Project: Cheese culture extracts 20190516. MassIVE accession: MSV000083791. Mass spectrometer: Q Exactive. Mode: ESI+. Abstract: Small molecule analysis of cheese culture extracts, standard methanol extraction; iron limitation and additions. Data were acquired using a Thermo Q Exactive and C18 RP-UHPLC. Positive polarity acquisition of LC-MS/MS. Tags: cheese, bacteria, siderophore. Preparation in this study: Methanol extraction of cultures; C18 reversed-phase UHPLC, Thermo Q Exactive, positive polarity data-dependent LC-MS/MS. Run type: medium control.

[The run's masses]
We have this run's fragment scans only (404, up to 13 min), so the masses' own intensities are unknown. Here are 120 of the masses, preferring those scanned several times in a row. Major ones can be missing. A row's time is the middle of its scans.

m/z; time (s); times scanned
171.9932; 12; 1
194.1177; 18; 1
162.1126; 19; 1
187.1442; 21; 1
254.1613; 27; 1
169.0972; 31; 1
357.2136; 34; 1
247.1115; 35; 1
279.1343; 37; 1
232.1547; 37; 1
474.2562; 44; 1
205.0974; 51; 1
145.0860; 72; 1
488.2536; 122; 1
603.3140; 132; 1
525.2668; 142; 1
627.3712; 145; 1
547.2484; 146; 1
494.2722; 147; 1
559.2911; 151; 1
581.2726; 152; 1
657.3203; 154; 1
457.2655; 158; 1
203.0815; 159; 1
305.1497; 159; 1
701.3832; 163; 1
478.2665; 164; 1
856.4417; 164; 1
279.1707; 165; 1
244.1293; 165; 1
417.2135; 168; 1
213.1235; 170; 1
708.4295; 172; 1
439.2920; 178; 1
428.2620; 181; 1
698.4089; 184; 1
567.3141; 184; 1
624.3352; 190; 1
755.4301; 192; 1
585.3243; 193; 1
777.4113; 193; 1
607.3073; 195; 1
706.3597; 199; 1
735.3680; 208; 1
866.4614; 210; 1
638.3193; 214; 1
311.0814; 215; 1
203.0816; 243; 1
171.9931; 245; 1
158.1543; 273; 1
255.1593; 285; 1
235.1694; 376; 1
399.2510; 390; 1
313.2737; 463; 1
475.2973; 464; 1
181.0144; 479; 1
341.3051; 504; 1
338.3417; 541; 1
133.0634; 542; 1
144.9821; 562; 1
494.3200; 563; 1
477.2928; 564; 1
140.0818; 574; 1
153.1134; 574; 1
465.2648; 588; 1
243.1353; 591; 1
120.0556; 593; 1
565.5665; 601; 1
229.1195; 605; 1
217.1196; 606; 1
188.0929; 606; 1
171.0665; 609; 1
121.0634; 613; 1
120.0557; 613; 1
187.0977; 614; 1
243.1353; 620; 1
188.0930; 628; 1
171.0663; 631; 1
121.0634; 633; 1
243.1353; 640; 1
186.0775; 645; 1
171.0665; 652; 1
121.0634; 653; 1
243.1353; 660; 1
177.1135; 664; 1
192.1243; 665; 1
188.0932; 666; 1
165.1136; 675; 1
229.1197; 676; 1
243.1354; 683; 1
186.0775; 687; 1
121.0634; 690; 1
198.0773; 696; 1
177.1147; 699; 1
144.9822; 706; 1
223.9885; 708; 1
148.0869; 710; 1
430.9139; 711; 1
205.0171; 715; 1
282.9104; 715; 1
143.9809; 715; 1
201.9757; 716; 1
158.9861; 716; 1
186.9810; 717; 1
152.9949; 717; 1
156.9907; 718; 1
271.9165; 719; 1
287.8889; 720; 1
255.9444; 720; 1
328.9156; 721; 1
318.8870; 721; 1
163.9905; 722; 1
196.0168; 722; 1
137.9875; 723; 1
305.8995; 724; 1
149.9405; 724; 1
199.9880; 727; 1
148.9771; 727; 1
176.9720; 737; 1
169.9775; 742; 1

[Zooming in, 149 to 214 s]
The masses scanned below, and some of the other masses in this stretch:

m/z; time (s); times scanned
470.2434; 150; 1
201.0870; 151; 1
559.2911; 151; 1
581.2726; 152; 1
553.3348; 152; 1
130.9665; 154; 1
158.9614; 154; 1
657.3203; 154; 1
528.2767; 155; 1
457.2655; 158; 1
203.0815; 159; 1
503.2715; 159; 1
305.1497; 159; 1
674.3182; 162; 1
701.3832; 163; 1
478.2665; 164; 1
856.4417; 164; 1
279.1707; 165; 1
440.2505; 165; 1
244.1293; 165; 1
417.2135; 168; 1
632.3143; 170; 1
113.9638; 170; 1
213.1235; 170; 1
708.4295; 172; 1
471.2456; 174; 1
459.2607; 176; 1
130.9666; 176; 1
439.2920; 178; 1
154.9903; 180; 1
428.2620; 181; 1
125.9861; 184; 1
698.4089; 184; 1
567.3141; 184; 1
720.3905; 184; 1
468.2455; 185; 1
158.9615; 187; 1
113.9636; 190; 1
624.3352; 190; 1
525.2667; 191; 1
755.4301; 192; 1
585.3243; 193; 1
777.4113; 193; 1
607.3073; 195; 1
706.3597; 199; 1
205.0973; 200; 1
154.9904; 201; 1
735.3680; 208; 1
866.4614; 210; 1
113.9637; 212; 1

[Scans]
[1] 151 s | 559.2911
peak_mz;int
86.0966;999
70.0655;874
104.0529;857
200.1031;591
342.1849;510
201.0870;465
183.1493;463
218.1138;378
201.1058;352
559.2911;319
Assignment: [M+H]+ of C24H42N6O7S; a weak lead is CCC(C)C(NC(=O)C1CCCN1C(=O)C(N)CCSC)C(=O)NC(CCC(N)=O)C(=O)NC(C)C(=O)O or something close to it. Class: Polypeptides.
Fragment ions: 70.0655 C4H8N+; 86.0966 C5H12N+; 104.0529 C4H10NS+; 183.1493 C10H19N2O+; 200.1031 C8H14N3O3+; 201.0870 C8H13N2O4+; 201.1058 C9H17N2OS+; 218.1138 C8H16N3O4+; 342.1849 C16H28N3O3S+; 559.2911 C24H43N6O7S+ precursor
Ranked candidates for C24H42N6O7S [M+H]+: CCC(C)C(NC(=O)C1CCCN1C(=O)C(N)CCSC)C(=O)NC(CCC(N)=O)C(=O)NC(C)C(=O)O (28%); something else (72%)

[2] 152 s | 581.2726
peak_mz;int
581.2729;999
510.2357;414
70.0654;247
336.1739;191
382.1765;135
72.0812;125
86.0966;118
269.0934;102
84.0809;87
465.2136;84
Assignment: Comes out with scan 1, and together they fit one molecule, C24H42N6O7S, as [M+H]+ there and [M+Na]+ here. [M+Na]+ of C24H42N6O7S; a weak lead is CCC(C)C(NC(=O)C1CCCN1C(=O)C(N)CCSC)C(=O)NC(CCC(N)=O)C(=O)NC(C)C(=O)O or something close to it. Class: Polypeptides. Another ion of the same compound would help confirm this.
Fragment ions: 70.0654 C4H8N+; 72.0812 C4H10N+; 84.0809 C5H10N+; 86.0966 C5H12N+; 510.2357 C21H37N5NaO6S+ (loss of C3H5NO); 581.2729 C24H42N6NaO7S+ precursor

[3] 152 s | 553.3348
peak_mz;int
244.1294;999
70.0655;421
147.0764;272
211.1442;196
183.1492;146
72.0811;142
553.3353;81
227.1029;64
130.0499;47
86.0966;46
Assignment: [M+H]+ of C26H44N6O7; a weak lead is CC(C)CC(N)C(=O)N1CCCC1C(=O)NC(C(=O)N1CCCC1C(=O)NC(CCC(N)=O)C(=O)O)C(C)C or something close to it.
Fragment ions: 70.0655 C4H8N+; 72.0811 C4H10N+; 86.0966 C5H12N+; 130.0499 C5H8NO3+; 147.0764 C5H11N2O3+; 183.1492 C10H19N2O+; 211.1442 C11H19N2O2+; 227.1029 C10H15N2O4+; 244.1294 C10H18N3O4+; 553.3353 C26H45N6O7+ precursor

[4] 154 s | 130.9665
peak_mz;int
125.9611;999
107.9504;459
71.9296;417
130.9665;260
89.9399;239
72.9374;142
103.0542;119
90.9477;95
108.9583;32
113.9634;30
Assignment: Likely inorganic or metal-containing ion.

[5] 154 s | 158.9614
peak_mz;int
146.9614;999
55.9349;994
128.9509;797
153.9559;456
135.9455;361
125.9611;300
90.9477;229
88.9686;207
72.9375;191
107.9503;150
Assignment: Likely salt cluster ion.

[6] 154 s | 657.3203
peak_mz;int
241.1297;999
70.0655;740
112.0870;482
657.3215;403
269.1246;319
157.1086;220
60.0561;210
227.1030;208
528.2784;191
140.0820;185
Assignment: Mass differences fit C5H7NO3 to 528.2784. Low-mass fragments fit 157.1086 C6H13N4O+, 140.0820 C6H10N3O+, 112.0870 C5H10N3+, 70.0655 C4H8N+. Often a marker: 70.0655 (proline immonium); isomers are possible.

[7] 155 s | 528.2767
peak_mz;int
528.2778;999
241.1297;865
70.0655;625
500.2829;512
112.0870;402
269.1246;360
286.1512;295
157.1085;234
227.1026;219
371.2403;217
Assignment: Ion formula probably C22H38N7O8+.
Fragment ions: 70.0655 C4H8N+; 112.0870 C5H10N3+; 157.1085 C6H13N4O+; 227.1026 C10H15N2O4+; 241.1297 C10H17N4O3+; 500.2829 C21H38N7O7+ (loss of CO); 528.2778 C22H38N7O8+ precursor

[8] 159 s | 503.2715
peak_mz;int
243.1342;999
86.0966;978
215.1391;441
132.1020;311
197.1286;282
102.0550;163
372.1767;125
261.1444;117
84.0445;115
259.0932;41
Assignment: [M+H]+ of C22H38N4O9; a weak lead is CC(C)CC(N)C(=O)NC(CCC(=O)O)C(=O)NC(CCC(=O)O)C(=O)NC(CC(C)C)C(=O)O or something close to it. Class: Polypeptides.
Fragment ions: 84.0445 C4H6NO+; 86.0966 C5H12N+; 102.0550 C4H8NO2+; 132.1020 C6H14NO2+; 197.1286 C10H17N2O2+; 215.1391 C10H19N2O3+; 243.1342 C11H19N2O4+; 259.0932 C10H15N2O6+; 261.1444 C11H21N2O5+; 372.1767 C16H26N3O7+
Ranked candidates for C22H38N4O9 [M+H]+: CC(C)CC(N)C(=O)NC(CCC(=O)O)C(=O)NC(CCC(=O)O)C(=O)NC(CC(C)C)C(=O)O (34%); something else (66%)

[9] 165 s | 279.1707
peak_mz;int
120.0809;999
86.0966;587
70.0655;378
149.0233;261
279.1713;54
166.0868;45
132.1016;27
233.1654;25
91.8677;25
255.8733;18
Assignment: [M+H]+ of C15H22N2O3; a weak lead is H-Leu-Phe-OH, CC(C)CC(N)C(=O)NC(Cc1ccccc1)C(=O)O or something close to it.
Fragment ions: 70.0655 C4H8N+; 86.0966 C5H12N+; 120.0809 C8H10N+; 149.0233 C8H5O3+; 166.0868 C9H12NO2+; 279.1713 C15H23N2O3+ precursor

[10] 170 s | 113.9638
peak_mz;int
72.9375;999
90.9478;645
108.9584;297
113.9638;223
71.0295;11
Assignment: Likely iron adduct ion: FeC2H4NO+.

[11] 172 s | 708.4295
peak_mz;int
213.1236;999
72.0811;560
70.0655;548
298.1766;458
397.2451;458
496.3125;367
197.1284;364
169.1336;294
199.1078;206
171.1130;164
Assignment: [M+H]+ of C34H57N7O9; a weak lead is CC(C)C(NC(=O)C(NC(=O)C1CCCN1C(=O)C(N)C(C)O)C(C)C)C(=O)NC(C(=O)N1CCCC1C(=O)N1CCCC1C(=O)O)C(C)C or something close to it.
Fragment ions: 70.0655 C4H8N+; 72.0811 C4H10N+; 169.1336 C9H17N2O+; 171.1130 C8H15N2O2+; 197.1284 C10H17N2O2+; 199.1078 C9H15N2O3+; 213.1236 C10H17N2O3+; 496.3125 C24H42N5O6+

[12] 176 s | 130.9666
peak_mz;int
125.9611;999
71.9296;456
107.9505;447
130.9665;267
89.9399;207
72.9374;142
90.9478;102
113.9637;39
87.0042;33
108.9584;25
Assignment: Likely inorganic or metal-containing ion.

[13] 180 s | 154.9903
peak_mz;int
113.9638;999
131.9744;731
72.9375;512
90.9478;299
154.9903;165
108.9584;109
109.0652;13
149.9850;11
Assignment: Likely inorganic or metal-containing ion.

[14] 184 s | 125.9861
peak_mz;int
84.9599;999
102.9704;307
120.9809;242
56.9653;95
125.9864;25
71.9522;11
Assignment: Likely calcium adduct ion: CaC3H4NO2+.

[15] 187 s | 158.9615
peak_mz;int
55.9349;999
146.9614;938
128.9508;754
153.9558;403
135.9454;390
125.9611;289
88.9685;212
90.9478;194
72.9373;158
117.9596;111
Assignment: Likely salt cluster ion.

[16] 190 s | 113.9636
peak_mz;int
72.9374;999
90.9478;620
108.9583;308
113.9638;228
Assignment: Likely iron adduct ion: FeC2H4NO+.

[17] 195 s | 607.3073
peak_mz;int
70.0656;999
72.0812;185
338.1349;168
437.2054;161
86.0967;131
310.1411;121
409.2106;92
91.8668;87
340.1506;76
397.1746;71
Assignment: Ion formula probably C28H43N6O9+. Another ion of the same compound would help confirm this.
Fragment ions: 70.0656 C4H8N+; 72.0812 C4H10N+; 86.0967 C5H12N+; 310.1411 C14H20N3O5+; 338.1349 C15H20N3O6+; 340.1506 C15H22N3O6+

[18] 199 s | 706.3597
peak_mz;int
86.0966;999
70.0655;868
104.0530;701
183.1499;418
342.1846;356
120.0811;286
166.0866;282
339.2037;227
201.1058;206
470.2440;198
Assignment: [M+H]+ of C33H51N7O8S; probably CCC(C)C(NC(=O)C1CCCN1C(=O)C(N)CCSC)C(=O)NC(CCC(N)=O)C(=O)NC(C)C(=O)NC(Cc1ccccc1)C(=O)O or a near isomer.
Fragment ions: 70.0655 C4H8N+; 86.0966 C5H12N+; 104.0530 C4H10NS+; 120.0811 C8H10N+; 183.1499 C10H19N2O+; 201.1058 C9H17N2OS+; 339.2037 C16H27N4O4+; 470.2440 C21H36N5O5S+

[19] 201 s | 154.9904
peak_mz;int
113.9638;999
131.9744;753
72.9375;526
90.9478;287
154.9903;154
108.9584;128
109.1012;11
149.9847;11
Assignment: Likely inorganic or metal-containing ion.

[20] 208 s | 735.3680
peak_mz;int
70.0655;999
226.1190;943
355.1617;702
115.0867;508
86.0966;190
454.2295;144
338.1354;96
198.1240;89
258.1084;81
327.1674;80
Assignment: Ion formula probably C33H51N8O11+.
Fragment ions: 70.0655 C4H8N+; 86.0966 C5H12N+; 115.0867 C5H11N2O+; 198.1240 C9H16N3O2+; 226.1190 C10H16N3O3+; 258.1084 C10H16N3O5+

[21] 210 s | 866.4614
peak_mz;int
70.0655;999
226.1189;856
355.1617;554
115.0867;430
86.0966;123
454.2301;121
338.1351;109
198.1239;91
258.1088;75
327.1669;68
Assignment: C39H64N9O13+; most likely C39H63N9O13 as [M+H]+. No structure assigned. Class: Polypeptides.
Fragment ions: 70.0655 C4H8N+; 86.0966 C5H12N+; 115.0867 C5H11N2O+; 198.1239 C9H16N3O2+; 226.1189 C10H16N3O3+; 258.1088 C10H16N3O5+

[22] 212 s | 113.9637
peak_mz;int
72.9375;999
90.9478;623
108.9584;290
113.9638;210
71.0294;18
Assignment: Likely iron adduct ion: FeC2H4NO+.

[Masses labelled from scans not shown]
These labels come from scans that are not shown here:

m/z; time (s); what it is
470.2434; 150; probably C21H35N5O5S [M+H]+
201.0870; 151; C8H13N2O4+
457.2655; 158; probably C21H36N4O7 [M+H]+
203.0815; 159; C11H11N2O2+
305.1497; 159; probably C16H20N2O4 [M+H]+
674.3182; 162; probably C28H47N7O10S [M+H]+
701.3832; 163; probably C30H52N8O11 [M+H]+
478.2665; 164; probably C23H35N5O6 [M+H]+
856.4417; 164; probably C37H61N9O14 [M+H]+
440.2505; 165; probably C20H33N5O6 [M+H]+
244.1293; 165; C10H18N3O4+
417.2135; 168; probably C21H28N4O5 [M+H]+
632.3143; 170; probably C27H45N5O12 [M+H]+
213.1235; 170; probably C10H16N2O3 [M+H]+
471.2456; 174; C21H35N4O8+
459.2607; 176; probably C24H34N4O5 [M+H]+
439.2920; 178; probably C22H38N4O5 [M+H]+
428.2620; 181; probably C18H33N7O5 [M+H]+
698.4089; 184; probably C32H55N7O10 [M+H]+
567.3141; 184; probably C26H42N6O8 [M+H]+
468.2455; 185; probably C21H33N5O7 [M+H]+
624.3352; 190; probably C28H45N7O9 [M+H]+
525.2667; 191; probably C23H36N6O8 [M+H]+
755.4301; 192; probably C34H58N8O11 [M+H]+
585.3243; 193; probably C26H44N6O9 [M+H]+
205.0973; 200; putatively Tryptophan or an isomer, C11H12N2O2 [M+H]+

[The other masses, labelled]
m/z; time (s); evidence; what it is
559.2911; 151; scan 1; tentatively CCC(C)C(NC(=O)C1CCCN1C(=O)C(N)CCSC)C(=O)NC(CCC(N)=O)C(=O)NC(C)C(=O)O or an isomer, C24H42N6O7S [M+H]+
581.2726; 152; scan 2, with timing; probably [M+Na]+ of the molecule that gives 559.2911 (C24H42N6O7S)
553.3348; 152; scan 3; tentatively CC(C)CC(N)C(=O)N1CCCC1C(=O)NC(C(=O)N1CCCC1C(=O)NC(CCC(N)=O)C(=O)O)C(C)C or an isomer, C26H44N6O7 [M+H]+
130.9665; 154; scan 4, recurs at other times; probably an inorganic or metal-containing ion (perhaps background, or a peak's tail)
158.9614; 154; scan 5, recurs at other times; probably a salt cluster ion (perhaps background, or a peak's tail)
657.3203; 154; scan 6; unknown
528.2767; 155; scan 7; tentatively C22H38N7O8+
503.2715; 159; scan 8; tentatively CC(C)CC(N)C(=O)NC(CCC(=O)O)C(=O)NC(CCC(=O)O)C(=O)NC(CC(C)C)C(=O)O or an isomer, C22H38N4O9 [M+H]+
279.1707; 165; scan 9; tentatively H-Leu-Phe-OH or an isomer, C15H22N2O3 [M+H]+
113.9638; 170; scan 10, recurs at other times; probably an iron adduct ion (perhaps background, or a peak's tail)
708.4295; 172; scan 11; tentatively CC(C)C(NC(=O)C(NC(=O)C1CCCN1C(=O)C(N)C(C)O)C(C)C)C(=O)NC(C(=O)N1CCCC1C(=O)N1CCCC1C(=O)O)C(C)C or an isomer, C34H57N7O9 [M+H]+
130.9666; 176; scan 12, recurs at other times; probably an inorganic or metal-containing ion (perhaps background, or a peak's tail)
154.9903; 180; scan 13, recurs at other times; probably an inorganic or metal-containing ion (perhaps background, or a peak's tail)
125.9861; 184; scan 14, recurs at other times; probably a calcium adduct ion (perhaps background, or a peak's tail)
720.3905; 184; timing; probably [M+Na]+ of the molecule that gives 698.4089 (C32H55N7O10)
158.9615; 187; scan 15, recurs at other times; probably a salt cluster ion (perhaps background, or a peak's tail)
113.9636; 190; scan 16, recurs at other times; probably an iron adduct ion (perhaps background, or a peak's tail)
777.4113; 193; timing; probably [M+Na]+ of the molecule that gives 755.4301 (C34H58N8O11)
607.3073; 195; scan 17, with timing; tentatively C28H43N6O9+, though it may just be [M+Na]+ of the molecule that gives 585.3243 (C26H44N6O9)
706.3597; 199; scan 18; likely CCC(C)C(NC(=O)C1CCCN1C(=O)C(N)CCSC)C(=O)NC(CCC(N)=O)C(=O)NC(C)C(=O)NC(Cc1ccccc1)C(=O)O or an isomer, C33H51N7O8S [M+H]+
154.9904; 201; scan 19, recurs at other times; probably an inorganic or metal-containing ion (perhaps background, or a peak's tail)
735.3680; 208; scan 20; tentatively C33H51N8O11+
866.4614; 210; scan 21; probably C39H63N9O13 [M+H]+
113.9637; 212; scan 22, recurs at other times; probably an iron adduct ion (perhaps background, or a peak's tail)

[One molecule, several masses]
- At 151 s, 2 masses probably come from one molecule, tentatively CCC(C)C(NC(=O)C1CCCN1C(=O)C(N)CCSC)C(=O)NC(CCC(N)=O)C(=O)NC(C)C(=O)O or an isomer (C24H42N6O7S): 559.2911 [M+H]+ and 581.2726 [M+Na]+.
- At 184 s, 2 masses probably come from one molecule, C32H55N7O10: 698.4089 [M+H]+ and 720.3905 [M+Na]+.
- At 192 s, 2 masses probably come from one molecule, C34H58N8O11: 755.4301 [M+H]+ and 777.4113 [M+Na]+.